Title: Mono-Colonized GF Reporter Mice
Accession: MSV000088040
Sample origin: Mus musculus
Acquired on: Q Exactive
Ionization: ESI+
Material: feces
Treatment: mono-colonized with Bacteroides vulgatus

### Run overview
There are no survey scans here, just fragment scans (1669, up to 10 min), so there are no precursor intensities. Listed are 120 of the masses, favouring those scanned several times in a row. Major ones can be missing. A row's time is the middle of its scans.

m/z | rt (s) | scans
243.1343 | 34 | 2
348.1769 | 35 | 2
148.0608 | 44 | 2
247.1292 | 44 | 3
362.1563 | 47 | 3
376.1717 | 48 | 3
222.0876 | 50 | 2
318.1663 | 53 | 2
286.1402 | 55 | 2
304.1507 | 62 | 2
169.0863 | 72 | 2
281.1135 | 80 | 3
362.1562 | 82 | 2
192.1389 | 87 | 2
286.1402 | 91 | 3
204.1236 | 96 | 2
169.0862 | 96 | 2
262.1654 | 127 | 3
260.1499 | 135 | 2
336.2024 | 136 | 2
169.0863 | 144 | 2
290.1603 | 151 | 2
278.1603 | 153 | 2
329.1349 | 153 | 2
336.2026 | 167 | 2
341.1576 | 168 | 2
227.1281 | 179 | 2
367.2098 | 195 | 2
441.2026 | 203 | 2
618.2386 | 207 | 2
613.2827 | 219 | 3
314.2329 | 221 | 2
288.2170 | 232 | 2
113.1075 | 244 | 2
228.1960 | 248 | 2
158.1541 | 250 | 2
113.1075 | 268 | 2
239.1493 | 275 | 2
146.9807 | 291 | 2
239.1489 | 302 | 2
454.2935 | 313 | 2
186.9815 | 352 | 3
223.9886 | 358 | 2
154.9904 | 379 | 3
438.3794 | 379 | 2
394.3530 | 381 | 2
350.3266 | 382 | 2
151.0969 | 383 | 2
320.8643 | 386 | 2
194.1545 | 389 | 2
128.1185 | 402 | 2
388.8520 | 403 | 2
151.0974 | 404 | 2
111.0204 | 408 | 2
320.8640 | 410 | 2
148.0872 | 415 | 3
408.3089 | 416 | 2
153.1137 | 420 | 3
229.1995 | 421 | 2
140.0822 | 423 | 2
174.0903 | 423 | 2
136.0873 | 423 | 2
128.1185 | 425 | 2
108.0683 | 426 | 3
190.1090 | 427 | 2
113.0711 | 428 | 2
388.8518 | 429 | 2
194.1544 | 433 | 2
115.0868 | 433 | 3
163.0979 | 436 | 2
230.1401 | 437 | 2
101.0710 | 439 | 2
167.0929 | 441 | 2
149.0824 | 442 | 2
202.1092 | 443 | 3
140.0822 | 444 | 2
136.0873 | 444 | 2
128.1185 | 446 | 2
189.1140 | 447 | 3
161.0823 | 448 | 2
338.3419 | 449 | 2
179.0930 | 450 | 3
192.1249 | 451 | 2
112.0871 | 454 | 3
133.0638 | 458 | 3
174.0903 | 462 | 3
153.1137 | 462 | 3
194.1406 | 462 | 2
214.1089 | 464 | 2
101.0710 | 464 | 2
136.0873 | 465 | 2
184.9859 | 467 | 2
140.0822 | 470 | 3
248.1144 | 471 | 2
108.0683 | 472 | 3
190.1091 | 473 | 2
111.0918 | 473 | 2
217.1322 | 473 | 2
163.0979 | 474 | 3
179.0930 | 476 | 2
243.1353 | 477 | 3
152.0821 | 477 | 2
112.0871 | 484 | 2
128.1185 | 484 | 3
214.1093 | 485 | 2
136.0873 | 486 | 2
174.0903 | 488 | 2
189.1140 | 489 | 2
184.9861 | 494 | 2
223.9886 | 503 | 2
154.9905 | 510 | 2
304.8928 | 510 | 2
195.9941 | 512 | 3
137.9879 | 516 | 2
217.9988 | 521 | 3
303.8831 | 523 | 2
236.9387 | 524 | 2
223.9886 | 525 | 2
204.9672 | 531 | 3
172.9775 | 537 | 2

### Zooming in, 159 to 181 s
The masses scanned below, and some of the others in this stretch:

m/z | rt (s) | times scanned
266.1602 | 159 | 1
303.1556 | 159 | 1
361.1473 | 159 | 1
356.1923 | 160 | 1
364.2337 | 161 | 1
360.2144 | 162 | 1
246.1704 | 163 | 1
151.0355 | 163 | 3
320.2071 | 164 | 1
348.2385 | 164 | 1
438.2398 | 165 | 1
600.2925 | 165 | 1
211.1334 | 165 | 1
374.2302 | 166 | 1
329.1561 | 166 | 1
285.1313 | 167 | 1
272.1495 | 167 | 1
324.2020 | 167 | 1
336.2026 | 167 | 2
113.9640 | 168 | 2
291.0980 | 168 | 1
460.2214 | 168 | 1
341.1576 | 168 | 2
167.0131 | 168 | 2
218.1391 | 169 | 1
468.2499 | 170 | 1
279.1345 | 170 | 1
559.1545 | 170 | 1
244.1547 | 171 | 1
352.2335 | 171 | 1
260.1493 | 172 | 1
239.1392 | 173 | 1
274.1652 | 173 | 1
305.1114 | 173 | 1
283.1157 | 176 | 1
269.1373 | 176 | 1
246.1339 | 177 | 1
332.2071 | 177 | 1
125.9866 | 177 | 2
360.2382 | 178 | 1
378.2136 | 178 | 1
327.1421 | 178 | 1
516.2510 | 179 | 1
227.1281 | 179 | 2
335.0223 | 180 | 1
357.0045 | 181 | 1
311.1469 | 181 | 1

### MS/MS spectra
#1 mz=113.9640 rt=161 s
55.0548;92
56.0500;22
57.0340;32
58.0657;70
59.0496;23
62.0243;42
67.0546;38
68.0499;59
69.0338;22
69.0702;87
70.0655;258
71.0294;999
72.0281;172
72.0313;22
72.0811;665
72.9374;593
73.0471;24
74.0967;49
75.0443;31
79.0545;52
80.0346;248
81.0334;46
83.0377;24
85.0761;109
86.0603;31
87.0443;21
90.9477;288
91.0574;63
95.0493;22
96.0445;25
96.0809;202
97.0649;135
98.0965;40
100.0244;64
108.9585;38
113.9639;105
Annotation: Unknown.

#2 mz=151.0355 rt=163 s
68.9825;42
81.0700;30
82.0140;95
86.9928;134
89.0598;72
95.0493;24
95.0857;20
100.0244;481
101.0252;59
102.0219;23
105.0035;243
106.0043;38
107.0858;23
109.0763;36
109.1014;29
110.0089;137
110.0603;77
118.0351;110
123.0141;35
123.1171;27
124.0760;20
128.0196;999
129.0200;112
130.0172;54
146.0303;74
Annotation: Probably not a sample metabolite as such: magnesium adduct ion, MgC5H7N2O2+. Confidence 0.79.

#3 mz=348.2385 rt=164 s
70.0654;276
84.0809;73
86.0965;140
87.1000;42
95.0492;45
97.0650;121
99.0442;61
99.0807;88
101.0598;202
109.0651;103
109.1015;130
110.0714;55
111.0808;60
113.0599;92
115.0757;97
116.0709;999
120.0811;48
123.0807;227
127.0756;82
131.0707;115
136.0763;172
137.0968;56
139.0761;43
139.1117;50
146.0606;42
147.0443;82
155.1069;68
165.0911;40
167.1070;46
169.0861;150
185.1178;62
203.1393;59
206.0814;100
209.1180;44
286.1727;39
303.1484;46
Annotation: Best ion formula, uncertain: C17H34NO6+. Confidence 0.87.
Fragment ions: 95.0492 C6H7O+ | 97.0650 C6H9O+ | 99.0442 C5H7O2+ | 99.0807 C6H11O+ | 101.0598 C5H9O2+ | 109.0651 C7H9O+ | 109.1015 C8H13+ | 111.0808 C7H11O+ | 113.0599 C6H9O2+ | 115.0757 C6H11O2+ | 123.0807 C8H11O+ | 127.0756 C7H11O2+ | 131.0707 C6H11O3+ | 137.0968 C9H13O+ | 139.0761 C8H11O2+ | 139.1117 C9H15O+ | 147.0443 C9H7O2+ | 155.1069 C9H15O2+ | 165.0911 C10H13O2+ | 167.1070 C10H15O2+ | 169.0861 C9H13O3+ | 185.1178 C10H17O3+

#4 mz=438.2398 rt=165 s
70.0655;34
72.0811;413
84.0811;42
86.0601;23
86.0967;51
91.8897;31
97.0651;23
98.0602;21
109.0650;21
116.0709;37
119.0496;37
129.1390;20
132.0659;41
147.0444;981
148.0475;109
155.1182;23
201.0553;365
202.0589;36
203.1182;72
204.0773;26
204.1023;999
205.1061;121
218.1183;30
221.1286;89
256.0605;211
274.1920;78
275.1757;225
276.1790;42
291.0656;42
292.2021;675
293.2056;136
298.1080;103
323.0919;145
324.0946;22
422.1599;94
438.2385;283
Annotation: Formula C25H31N3O4, ion [M+H]+. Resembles Dicoumaroyl Spermidine (O=C(C=Cc1ccc(O)cc1)NCCCCNCCCNC(=O)C=Cc1ccc(O)cc1) but not peak for peak; possibly an isomer.
Fragment ions: 72.0811 C4H10N+ | 119.0496 C8H7O+ | 129.1390 C7H17N2+ | 147.0444 C9H7O2+ | 203.1182 C12H15N2O+ | 204.1023 C12H14NO2+ | 221.1286 C12H17N2O2+ | 274.1920 C16H24N3O+ | 275.1757 C16H23N2O2+ | 292.2021 C16H26N3O2+ | 438.2385 C25H32N3O4+ precursor

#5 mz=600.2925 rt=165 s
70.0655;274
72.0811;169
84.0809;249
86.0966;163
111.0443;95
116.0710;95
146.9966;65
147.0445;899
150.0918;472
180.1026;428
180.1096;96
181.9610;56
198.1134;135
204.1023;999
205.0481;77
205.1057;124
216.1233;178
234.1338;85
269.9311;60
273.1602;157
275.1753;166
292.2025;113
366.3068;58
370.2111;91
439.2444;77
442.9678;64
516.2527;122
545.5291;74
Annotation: Likely formula C31H41N3O9 ([M+H]+, ion C31H42N3O9+). Confidence 0.86.
Fragment ions: 70.0655 C4H8N+ | 72.0811 C4H10N+ | 84.0809 C5H10N+ | 86.0966 C5H12N+ | 111.0443 C6H7O2+ | 116.0710 C5H10NO2+ | 147.0445 C9H7O2+ | 150.0918 C9H12NO+ | 180.1026 C10H14NO2+ | 198.1134 C10H16NO3+ | 204.1023 C12H14NO2+ | 216.1233 C10H18NO4+ | 234.1338 C10H20NO5+ | 273.1602 C16H21N2O2+ | 275.1753 C16H23N2O2+ | 292.2025 C16H26N3O2+ | 439.2444 C22H35N2O7+ | 516.2527 C30H34N3O5+

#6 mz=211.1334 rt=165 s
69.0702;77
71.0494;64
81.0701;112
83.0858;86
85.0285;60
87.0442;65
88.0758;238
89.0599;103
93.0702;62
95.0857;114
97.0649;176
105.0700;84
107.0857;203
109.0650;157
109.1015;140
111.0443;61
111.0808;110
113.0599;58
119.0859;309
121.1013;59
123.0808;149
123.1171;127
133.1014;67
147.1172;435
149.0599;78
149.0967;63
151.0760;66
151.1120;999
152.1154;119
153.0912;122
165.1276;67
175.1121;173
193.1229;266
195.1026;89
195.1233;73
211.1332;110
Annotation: Likely formula C12H18O3 ([M+H]+, ion C12H19O3+). Confidence 0.83.
Fragment ions: 69.0702 C5H9+ | 71.0494 C4H7O+ | 81.0701 C6H9+ | 83.0858 C6H11+ | 85.0285 C4H5O2+ | 87.0442 C4H7O2+ | 93.0702 C7H9+ | 95.0857 C7H11+ | 97.0649 C6H9O+ | 105.0700 C8H9+ | 107.0857 C8H11+ | 109.0650 C7H9O+ | 109.1015 C8H13+ | 111.0443 C6H7O2+ | 111.0808 C7H11O+ | 113.0599 C6H9O2+ (C6H10O lost) | 119.0859 C9H11+ (C3H8O3 lost) | 121.1013 C9H13+ (C3H6O3 lost) | 123.0808 C8H11O+ (C4H8O2 lost) | 123.1171 C9H15+ (C3H4O3 lost) | 133.1014 C10H13+ (C2H6O3 lost) | 147.1172 C11H15+ (CH2O2 + H2O lost) | 149.0599 C9H9O2+ | 149.0967 C10H13O+ (C2H6O2 lost) | 151.0760 C9H11O2+ (C3H8O lost) | 151.1120 C10H15O+ (C2H4O2 lost) | 153.0912 C9H13O2+ (C3H6O lost) | 165.1276 C11H17O+ (CH2O2 lost) | 175.1121 C12H15O+ (2 H2O lost) | 193.1229 C12H17O2+ (H2O lost) | 195.1026 C11H15O3+ (CH4 lost) | 211.1332 C12H19O3+ precursor

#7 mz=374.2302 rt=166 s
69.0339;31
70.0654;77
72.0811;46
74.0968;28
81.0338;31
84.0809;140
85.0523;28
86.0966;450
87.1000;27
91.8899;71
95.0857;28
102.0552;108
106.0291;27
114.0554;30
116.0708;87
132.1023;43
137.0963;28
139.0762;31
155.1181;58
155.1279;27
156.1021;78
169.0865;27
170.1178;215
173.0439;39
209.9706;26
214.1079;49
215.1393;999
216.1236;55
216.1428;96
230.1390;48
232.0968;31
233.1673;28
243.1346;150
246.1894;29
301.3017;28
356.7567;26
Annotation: Likely formula C17H31N3O6 ([M+H]+, ion C17H32N3O6+). Confidence 0.88.
Fragment ions: 70.0654 C4H8N+ | 72.0811 C4H10N+ | 84.0809 C5H10N+ | 86.0966 C5H12N+ | 102.0552 C4H8NO2+ | 116.0708 C5H10NO2+ | 132.1023 C6H14NO2+ | 155.1181 C8H15N2O+ | 156.1021 C8H14NO2+ | 170.1178 C9H16NO2+ | 214.1079 C10H16NO4+ | 215.1393 C10H19N2O3+ | 216.1236 C10H18NO4+ | 230.1390 C11H20NO4+ | 243.1346 C11H19N2O4+

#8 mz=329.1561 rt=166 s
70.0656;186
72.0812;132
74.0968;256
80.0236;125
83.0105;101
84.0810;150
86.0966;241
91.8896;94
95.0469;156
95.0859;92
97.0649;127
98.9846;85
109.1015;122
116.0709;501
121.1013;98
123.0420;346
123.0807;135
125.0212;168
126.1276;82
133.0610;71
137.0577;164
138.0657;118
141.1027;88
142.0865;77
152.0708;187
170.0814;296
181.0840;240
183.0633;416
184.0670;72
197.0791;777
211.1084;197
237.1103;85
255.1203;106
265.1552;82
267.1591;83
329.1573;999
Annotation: By mass alone: 138.0657 C6H8N3O+, 126.1276 C8H16N+, 121.1013 C9H13+, 116.0709 C5H10NO2+, 109.1015 C8H13+, 95.0859 C7H11+, 86.0966 C5H12N+, 84.0810 C5H10N+, 74.0968 C4H12N+, 72.0812 C4H10N+, 70.0656 C4H8N+. Commonly read as 86.0966 (leucine or isoleucine immonium), 84.0810 (lysine or pipecolate immonium), 70.0656 (proline immonium), though other structures fit.

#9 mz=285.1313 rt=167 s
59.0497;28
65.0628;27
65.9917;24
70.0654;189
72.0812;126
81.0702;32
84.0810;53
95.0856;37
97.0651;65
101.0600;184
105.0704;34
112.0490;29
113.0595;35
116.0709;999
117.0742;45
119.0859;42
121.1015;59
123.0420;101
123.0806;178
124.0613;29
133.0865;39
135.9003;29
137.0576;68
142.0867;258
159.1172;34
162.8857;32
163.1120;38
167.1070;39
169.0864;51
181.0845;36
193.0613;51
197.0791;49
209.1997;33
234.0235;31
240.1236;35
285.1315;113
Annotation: By mass alone: 142.0867 C7H12NO2+, 121.1015 C9H13+, 116.0709 C5H10NO2+, 101.0600 C5H9O2+, 97.0651 C6H9O+, 84.0810 C5H10N+, 72.0812 C4H10N+, 70.0654 C4H8N+. Commonly read as 70.0654 (proline immonium), though other structures fit.

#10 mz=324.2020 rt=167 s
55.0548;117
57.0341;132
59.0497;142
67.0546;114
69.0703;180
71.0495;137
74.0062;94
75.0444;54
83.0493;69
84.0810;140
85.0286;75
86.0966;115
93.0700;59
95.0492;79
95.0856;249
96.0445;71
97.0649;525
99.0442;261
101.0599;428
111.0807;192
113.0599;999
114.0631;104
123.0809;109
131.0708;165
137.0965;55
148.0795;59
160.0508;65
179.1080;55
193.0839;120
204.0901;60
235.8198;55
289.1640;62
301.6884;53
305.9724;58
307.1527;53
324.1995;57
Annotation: Likely formula C14H26O7 ([M+NH4]+, ion C14H30NO7+). Confidence 0.88.
Fragment ions: 55.0548 C4H7+ | 57.0341 C3H5O+ | 59.0497 C3H7O+ | 67.0546 C5H7+ | 69.0703 C5H9+ | 71.0495 C4H7O+ | 75.0444 C3H7O2+ | 83.0493 C5H7O+ | 85.0286 C4H5O2+ | 93.0700 C7H9+ | 95.0492 C6H7O+ | 95.0856 C7H11+ | 97.0649 C6H9O+ | 99.0442 C5H7O2+ | 101.0599 C5H9O2+ | 111.0807 C7H11O+ | 113.0599 C6H9O2+ | 123.0809 C8H11O+ | 131.0708 C6H11O3+ | 137.0965 C9H13O+ | 179.1080 C11H15O2+ | 289.1640 C14H25O6+ (H2O + NH3 lost) | 324.1995 C14H30NO7+ precursor

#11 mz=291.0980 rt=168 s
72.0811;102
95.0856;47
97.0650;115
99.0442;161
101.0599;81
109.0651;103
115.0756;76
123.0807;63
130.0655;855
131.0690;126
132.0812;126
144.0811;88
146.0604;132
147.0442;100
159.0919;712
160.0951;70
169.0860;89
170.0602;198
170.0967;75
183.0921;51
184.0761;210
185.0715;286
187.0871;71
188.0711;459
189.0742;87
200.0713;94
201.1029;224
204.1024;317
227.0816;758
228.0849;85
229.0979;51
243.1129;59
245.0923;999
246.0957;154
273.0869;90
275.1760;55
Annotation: [M+H]+ of C14H14N2O5; best candidate, uncertain: Malonyltryptophan, O=C(O)CC(=O)NC(Cc1c[nH]c2ccccc12)C(=O)O. Confidence 0.51.
Fragment ions: 72.0811 C4H10N+ | 95.0856 C7H11+ | 97.0650 C6H9O+ | 99.0442 C5H7O2+ | 101.0599 C5H9O2+ | 109.0651 C7H9O+ | 115.0756 C6H11O2+ | 123.0807 C8H11O+ | 130.0655 C9H8N+ | 132.0812 C9H10N+ | 144.0811 C10H10N+ | 146.0604 C9H8NO+ | 147.0442 C9H7O2+ | 159.0919 C10H11N2+ | 170.0602 C11H8NO+ | 170.0967 C12H12N+ | 183.0921 C12H11N2+ | 184.0761 C12H10NO+ | 185.0715 C11H9N2O+ | 187.0871 C11H11N2O+ | 188.0711 C11H10NO2+ | 200.0713 C12H10NO2+ (C2H5NO3 lost) | 201.1029 C12H13N2O+ (C2H2O4 lost) | 204.1024 C12H14NO2+ (C2HNO3 lost) | 227.0816 C13H11N2O2+ (CH2O2 + H2O lost) | 229.0979 C13H13N2O2+ (CH2O3 lost) | 245.0923 C13H13N2O3+ (CH2O2 lost) | 273.0869 C14H13N2O4+ (H2O lost)
Candidates for C14H14N2O5 [M+H]+, with the chance of each: Malonyltryptophan, O=C(O)CC(=O)NC(Cc1c[nH]c2ccccc12)C(=O)O, p=0.51 | not listed, p=0.49

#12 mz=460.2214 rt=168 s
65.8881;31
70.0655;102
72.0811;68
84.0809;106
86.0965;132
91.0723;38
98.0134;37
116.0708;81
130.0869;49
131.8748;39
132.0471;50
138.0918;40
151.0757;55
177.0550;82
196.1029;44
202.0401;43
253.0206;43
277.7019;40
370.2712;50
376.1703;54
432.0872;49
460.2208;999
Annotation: Comes out with scan 4, and together they fit one molecule, C25H31N3O4, as [M+H]+ there and [M+Na]+ here. Tentatively Dicoumaroyl Spermidine, O=C(C=Cc1ccc(O)cc1)NCCCCNCCCNC(=O)C=Cc1ccc(O)cc1 or a related isomer (C25H31N3O4, [M+Na]+). Another ion of the same compound would help confirm this. Confidence 0.58.
Fragment ions: 70.0655 C4H8N+ | 72.0811 C4H10N+ | 84.0809 C5H10N+ | 86.0965 C5H12N+ | 116.0708 C5H10NO2+ | 130.0869 C6H12NO2+ | 138.0918 C8H12NO+ | 151.0757 C9H11O2+ | 177.0550 C10H9O3+ | 460.2208 C25H31N3NaO4+ precursor

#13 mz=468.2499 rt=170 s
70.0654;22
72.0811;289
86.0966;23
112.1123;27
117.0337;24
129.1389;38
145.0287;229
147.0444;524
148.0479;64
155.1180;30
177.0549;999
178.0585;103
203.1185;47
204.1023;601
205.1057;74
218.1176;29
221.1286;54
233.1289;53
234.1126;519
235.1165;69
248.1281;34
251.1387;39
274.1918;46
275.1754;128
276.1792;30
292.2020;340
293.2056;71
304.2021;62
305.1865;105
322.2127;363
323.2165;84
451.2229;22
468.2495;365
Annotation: Tentatively COc1cc(C=CC(=O)NCCCCN(CCCN)C(=O)C=Cc2ccc(O)cc2)ccc1O or a related isomer (C26H33N3O5, [M+H]+). Confidence 0.53. Likely class: Cinnamic acids and derivatives.
Fragment ions: 72.0811 C4H10N+ | 145.0287 C9H5O2+ | 147.0444 C9H7O2+ | 177.0549 C10H9O3+ | 203.1185 C12H15N2O+ | 204.1023 C12H14NO2+ | 221.1286 C12H17N2O2+ | 233.1289 C13H17N2O2+ | 234.1126 C13H16NO3+ | 274.1918 C16H24N3O+ | 275.1754 C16H23N2O2+ | 292.2020 C16H26N3O2+ | 304.2021 C17H26N3O2+ | 305.1865 C17H25N2O3+ | 322.2127 C17H28N3O3+ | 468.2495 C26H34N3O5+ precursor
Candidates for C26H33N3O5 [M+H]+, with the chance of each: COc1cc(C=CC(=O)NCCCCN(CCCN)C(=O)C=Cc2ccc(O)cc2)ccc1O, p=0.12 | COc1cc(C=CC(=O)NCCCCNCCCNC(=O)C=Cc2ccc(O)cc2)ccc1O, p=0.11 | COc1cc(C=CC(=O)N(CCCCN)CCCNC(=O)C=Cc2ccc(O)cc2)ccc1O, p=0.10 | COc1cc(C=CC(=O)NCCCNCCCCNC(=O)C=Cc2ccc(O)cc2)ccc1O, p=0.05 | not listed, p=0.62

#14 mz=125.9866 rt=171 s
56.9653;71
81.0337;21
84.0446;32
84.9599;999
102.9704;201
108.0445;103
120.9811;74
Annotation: Probably not a sample metabolite as such: calcium adduct ion, CaC3H4NO2+. Confidence 0.65.

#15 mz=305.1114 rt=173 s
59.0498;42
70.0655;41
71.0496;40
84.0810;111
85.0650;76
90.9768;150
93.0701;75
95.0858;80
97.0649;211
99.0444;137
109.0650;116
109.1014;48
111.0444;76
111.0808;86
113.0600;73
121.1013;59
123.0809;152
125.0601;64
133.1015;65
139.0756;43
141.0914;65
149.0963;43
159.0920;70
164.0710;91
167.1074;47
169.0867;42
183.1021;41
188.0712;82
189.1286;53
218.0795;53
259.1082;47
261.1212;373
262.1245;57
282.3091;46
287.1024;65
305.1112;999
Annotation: Best ion formula, uncertain: C13H18N2NaO5+. Confidence 0.58.
Fragment ions: 59.0498 C3H7O+ | 70.0655 C4H8N+ | 71.0496 C4H7O+ | 84.0810 C5H10N+ | 85.0650 C5H9O+ | 93.0701 C7H9+ | 95.0858 C7H11+ | 97.0649 C6H9O+ | 99.0444 C5H7O2+ | 109.0650 C7H9O+ | 109.1014 C8H13+ | 111.0444 C6H7O2+ | 111.0808 C7H11O+ | 113.0600 C6H9O2+ | 121.1013 C9H13+ | 123.0809 C8H11O+ | 125.0601 C7H9O2+ | 133.1015 C10H13+ | 139.0756 C8H11O2+ | 141.0914 C8H13O2+ | 149.0963 C10H13O+ | 159.0920 C10H11N2+ | 164.0710 C9H10NO2+ | 167.1074 C10H15O2+ | 169.0867 C9H13O3+ | 183.1021 C10H15O3+ | 188.0712 C11H10NO2+ | 218.0795 C10H13NNaO3+ (C3H5NO2 lost) | 261.1212 C12H18N2NaO3+ (CO2 lost) | 287.1024 C13H16N2NaO4+ (H2O lost) | 305.1112 C13H18N2NaO5+ precursor

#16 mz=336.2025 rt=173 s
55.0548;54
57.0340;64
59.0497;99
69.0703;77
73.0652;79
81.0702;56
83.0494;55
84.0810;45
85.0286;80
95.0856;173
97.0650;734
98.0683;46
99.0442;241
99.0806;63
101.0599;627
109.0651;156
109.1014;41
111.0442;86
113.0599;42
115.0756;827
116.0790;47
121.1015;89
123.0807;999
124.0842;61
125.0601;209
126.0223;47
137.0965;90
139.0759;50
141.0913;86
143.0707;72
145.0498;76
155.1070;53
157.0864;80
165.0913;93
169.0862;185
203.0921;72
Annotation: Likely formula C15H26O7 ([M+NH4]+, ion C15H30NO7+). Confidence 0.88.
Fragment ions: 55.0548 C4H7+ | 57.0340 C3H5O+ | 59.0497 C3H7O+ | 69.0703 C5H9+ | 73.0652 C4H9O+ | 81.0702 C6H9+ | 83.0494 C5H7O+ | 85.0286 C4H5O2+ | 95.0856 C7H11+ | 97.0650 C6H9O+ | 99.0442 C5H7O2+ | 99.0806 C6H11O+ | 101.0599 C5H9O2+ | 109.0651 C7H9O+ | 109.1014 C8H13+ | 111.0442 C6H7O2+ | 113.0599 C6H9O2+ | 115.0756 C6H11O2+ | 121.1015 C9H13+ | 123.0807 C8H11O+ | 125.0601 C7H9O2+ | 137.0965 C9H13O+ | 139.0759 C8H11O2+ | 141.0913 C8H13O2+ | 143.0707 C7H11O3+ | 145.0498 C6H9O4+ | 155.1070 C9H15O2+ | 157.0864 C8H13O3+ | 165.0913 C10H13O2+ | 169.0862 C9H13O3+ | 203.0921 C9H15O5+

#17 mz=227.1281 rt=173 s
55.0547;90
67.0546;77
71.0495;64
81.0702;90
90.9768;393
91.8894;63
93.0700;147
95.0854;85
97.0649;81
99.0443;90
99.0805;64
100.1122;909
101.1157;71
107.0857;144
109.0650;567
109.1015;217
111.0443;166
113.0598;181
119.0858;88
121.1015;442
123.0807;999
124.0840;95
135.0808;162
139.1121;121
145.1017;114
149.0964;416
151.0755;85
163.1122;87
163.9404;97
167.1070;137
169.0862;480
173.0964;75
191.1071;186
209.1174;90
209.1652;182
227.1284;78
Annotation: Likely formula C12H18O4 ([M+H]+, ion C12H19O4+). Confidence 0.81.
Fragment ions: 55.0547 C4H7+ | 67.0546 C5H7+ | 71.0495 C4H7O+ | 81.0702 C6H9+ | 93.0700 C7H9+ | 95.0854 C7H11+ | 97.0649 C6H9O+ | 99.0443 C5H7O2+ | 99.0805 C6H11O+ | 107.0857 C8H11+ | 109.0650 C7H9O+ | 109.1015 C8H13+ | 111.0443 C6H7O2+ | 113.0598 C6H9O2+ | 119.0858 C9H11+ | 121.1015 C9H13+ | 123.0807 C8H11O+ | 135.0808 C9H11O+ (C3H8O3 lost) | 139.1121 C9H15O+ (C3H4O3 lost) | 145.1017 C11H13+ | 149.0964 C10H13O+ (C2H6O3 lost) | 151.0755 C9H11O2+ (C3H8O2 lost) | 163.1122 C11H15O+ (CH2O2 + H2O lost) | 167.1070 C10H15O2+ (C2H4O2 lost) | 169.0862 C9H13O3+ (C3H6O lost) | 173.0964 C12H13O+ (3 H2O lost) | 191.1071 C12H15O2+ (2 H2O lost) | 209.1174 C12H17O3+ (H2O lost) | 227.1284 C12H19O4+ precursor

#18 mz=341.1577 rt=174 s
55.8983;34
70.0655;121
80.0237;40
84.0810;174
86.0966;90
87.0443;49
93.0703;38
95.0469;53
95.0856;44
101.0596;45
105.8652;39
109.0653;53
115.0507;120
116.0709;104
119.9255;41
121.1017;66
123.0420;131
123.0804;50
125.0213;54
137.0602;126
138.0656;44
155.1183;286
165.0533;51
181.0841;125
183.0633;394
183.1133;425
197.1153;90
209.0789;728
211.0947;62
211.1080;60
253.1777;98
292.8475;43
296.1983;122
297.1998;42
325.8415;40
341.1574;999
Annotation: Elutes with scan 16, and together they fit one molecule, C15H26O7, as [M+NH4]+ there and [M+Na]+ here. From this scan alone: By mass alone: 155.1183 C8H15N2O+, 121.1017 C9H13+, 116.0709 C5H10NO2+, 115.0507 C4H7N2O2+, 109.0653 C7H9O+, 95.0856 C7H11+, 93.0703 C7H9+, 87.0443 C4H7O2+, 86.0966 C5H12N+, 84.0810 C5H10N+, 80.0237 C3H2N3+, 70.0655 C4H8N+. Commonly read as 84.0810 (lysine or pipecolate immonium), 70.0655 (proline immonium), though other structures fit. Formula candidates: C13H21N6O5+, score 0.11.

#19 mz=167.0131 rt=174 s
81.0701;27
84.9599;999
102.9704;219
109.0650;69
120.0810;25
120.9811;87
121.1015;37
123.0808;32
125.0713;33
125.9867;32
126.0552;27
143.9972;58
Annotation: Likely inorganic or metal-containing ion. Confidence 0.80.

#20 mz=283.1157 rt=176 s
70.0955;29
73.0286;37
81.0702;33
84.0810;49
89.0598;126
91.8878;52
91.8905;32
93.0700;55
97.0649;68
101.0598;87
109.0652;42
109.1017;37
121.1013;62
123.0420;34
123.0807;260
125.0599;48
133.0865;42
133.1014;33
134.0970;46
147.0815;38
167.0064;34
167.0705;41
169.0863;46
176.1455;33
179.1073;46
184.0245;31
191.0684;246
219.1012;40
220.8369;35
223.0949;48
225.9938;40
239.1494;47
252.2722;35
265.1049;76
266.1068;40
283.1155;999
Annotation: Neutral losses: H2O to 265.1049, C2H4O2 to 223.0949. By mass alone: 134.0970 C9H12N+, 133.1014 C10H13+, 133.0865 C6H13O3+, 123.0807 C8H11O+, 121.1013 C9H13+, 109.1017 C8H13+, 109.0652 C7H9O+, 93.0700 C7H9+, 89.0598 C4H9O2+, 84.0810 C5H10N+, 81.0702 C6H9+, 73.0286 C3H5O2+. Commonly read as 133.0865 (polyethylene glycol unit), 89.0598 (polyethylene glycol unit), 84.0810 (lysine or pipecolate immonium), though other structures fit.

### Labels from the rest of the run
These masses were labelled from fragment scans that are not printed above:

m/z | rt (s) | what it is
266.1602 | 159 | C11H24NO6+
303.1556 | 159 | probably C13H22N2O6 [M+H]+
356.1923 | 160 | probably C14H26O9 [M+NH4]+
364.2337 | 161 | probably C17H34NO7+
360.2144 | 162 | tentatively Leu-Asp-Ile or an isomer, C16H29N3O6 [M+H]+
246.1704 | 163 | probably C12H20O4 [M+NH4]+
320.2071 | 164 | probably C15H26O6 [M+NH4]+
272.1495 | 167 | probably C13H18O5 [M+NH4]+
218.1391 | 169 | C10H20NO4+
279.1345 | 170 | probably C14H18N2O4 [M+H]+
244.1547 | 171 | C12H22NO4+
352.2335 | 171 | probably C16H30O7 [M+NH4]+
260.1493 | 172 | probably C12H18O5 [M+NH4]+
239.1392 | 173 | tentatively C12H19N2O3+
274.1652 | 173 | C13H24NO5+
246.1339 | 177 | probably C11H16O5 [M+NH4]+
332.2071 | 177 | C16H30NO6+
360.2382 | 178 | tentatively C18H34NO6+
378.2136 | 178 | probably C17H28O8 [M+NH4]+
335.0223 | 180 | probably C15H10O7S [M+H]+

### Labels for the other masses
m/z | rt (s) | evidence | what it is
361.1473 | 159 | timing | probably [M+Na]+ of the molecule that gives 356.1923 (C14H26O9)
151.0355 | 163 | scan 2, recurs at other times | probably a magnesium adduct ion (perhaps background, or a peak's tail)
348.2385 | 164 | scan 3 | tentatively C17H34NO6+
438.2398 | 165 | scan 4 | tentatively Dicoumaroyl Spermidine or an isomer, C25H31N3O4 [M+H]+
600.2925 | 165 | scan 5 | probably C31H41N3O9 [M+H]+
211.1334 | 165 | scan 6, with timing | probably [M+H-H2O]+ of the molecule that gives 246.1704 (C12H20O4)
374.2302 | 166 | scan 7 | probably C17H31N3O6 [M+H]+
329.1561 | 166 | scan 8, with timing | probably [M+Na]+ of the molecule that gives 324.2020 (C14H26O7)
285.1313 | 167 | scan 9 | unlabelled
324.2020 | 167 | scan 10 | probably C14H26O7 [M+NH4]+
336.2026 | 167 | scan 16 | probably C15H26O7 [M+NH4]+
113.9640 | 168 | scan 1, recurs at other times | unlabelled (perhaps background, or a peak's tail)
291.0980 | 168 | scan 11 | tentatively Malonyltryptophan, C14H14N2O5 [M+H]+
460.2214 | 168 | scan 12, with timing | probably [M+Na]+ of the molecule that gives 438.2398 (tentatively Dicoumaroyl Spermidine or an isomer)
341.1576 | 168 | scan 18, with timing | probably [M+Na]+ of the molecule that gives 336.2026 (C15H26O7)
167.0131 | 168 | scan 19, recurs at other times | probably an inorganic or metal-containing ion (perhaps background, or a peak's tail)
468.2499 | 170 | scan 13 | tentatively COc1cc(C=CC(=O)NCCCCN(CCCN)C(=O)C=Cc2ccc(O)cc2)ccc1O or an isomer, C26H33N3O5 [M+H]+
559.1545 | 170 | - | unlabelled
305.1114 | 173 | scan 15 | tentatively C13H18N2NaO5+
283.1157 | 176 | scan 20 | unlabelled
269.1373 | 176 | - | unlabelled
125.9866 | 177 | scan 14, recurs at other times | probably a calcium adduct ion (perhaps background, or a peak's tail)
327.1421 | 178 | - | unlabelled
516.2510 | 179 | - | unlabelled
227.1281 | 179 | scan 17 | probably C12H18O4 [M+H]+
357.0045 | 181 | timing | probably [M+Na]+ of the molecule that gives 335.0223 (C15H10O7S)
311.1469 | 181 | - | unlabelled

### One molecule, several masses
- At 160 s, 2 masses probably come from one molecule, C14H26O9: 356.1923 [M+NH4]+ and 361.1473 [M+Na]+.
- At 163 s, 2 masses probably come from one molecule, C12H20O4: 246.1704 [M+NH4]+ and 211.1334 [M+H-H2O]+.
- At 165 s, 2 masses probably come from one molecule, tentatively Dicoumaroyl Spermidine or an isomer (C25H31N3O4): 438.2398 [M+H]+ and 460.2214 [M+Na]+.
- At 167 s, 2 masses probably come from one molecule, C14H26O7: 324.2020 [M+NH4]+ and 329.1561 [M+Na]+.
- At 167 s, 2 masses probably come from one molecule, C15H26O7: 336.2026 [M+NH4]+ and 341.1576 [M+Na]+.
- At 180 s, 2 masses probably come from one molecule, C15H10O7S: 335.0223 [M+H]+ and 357.0045 [M+Na]+.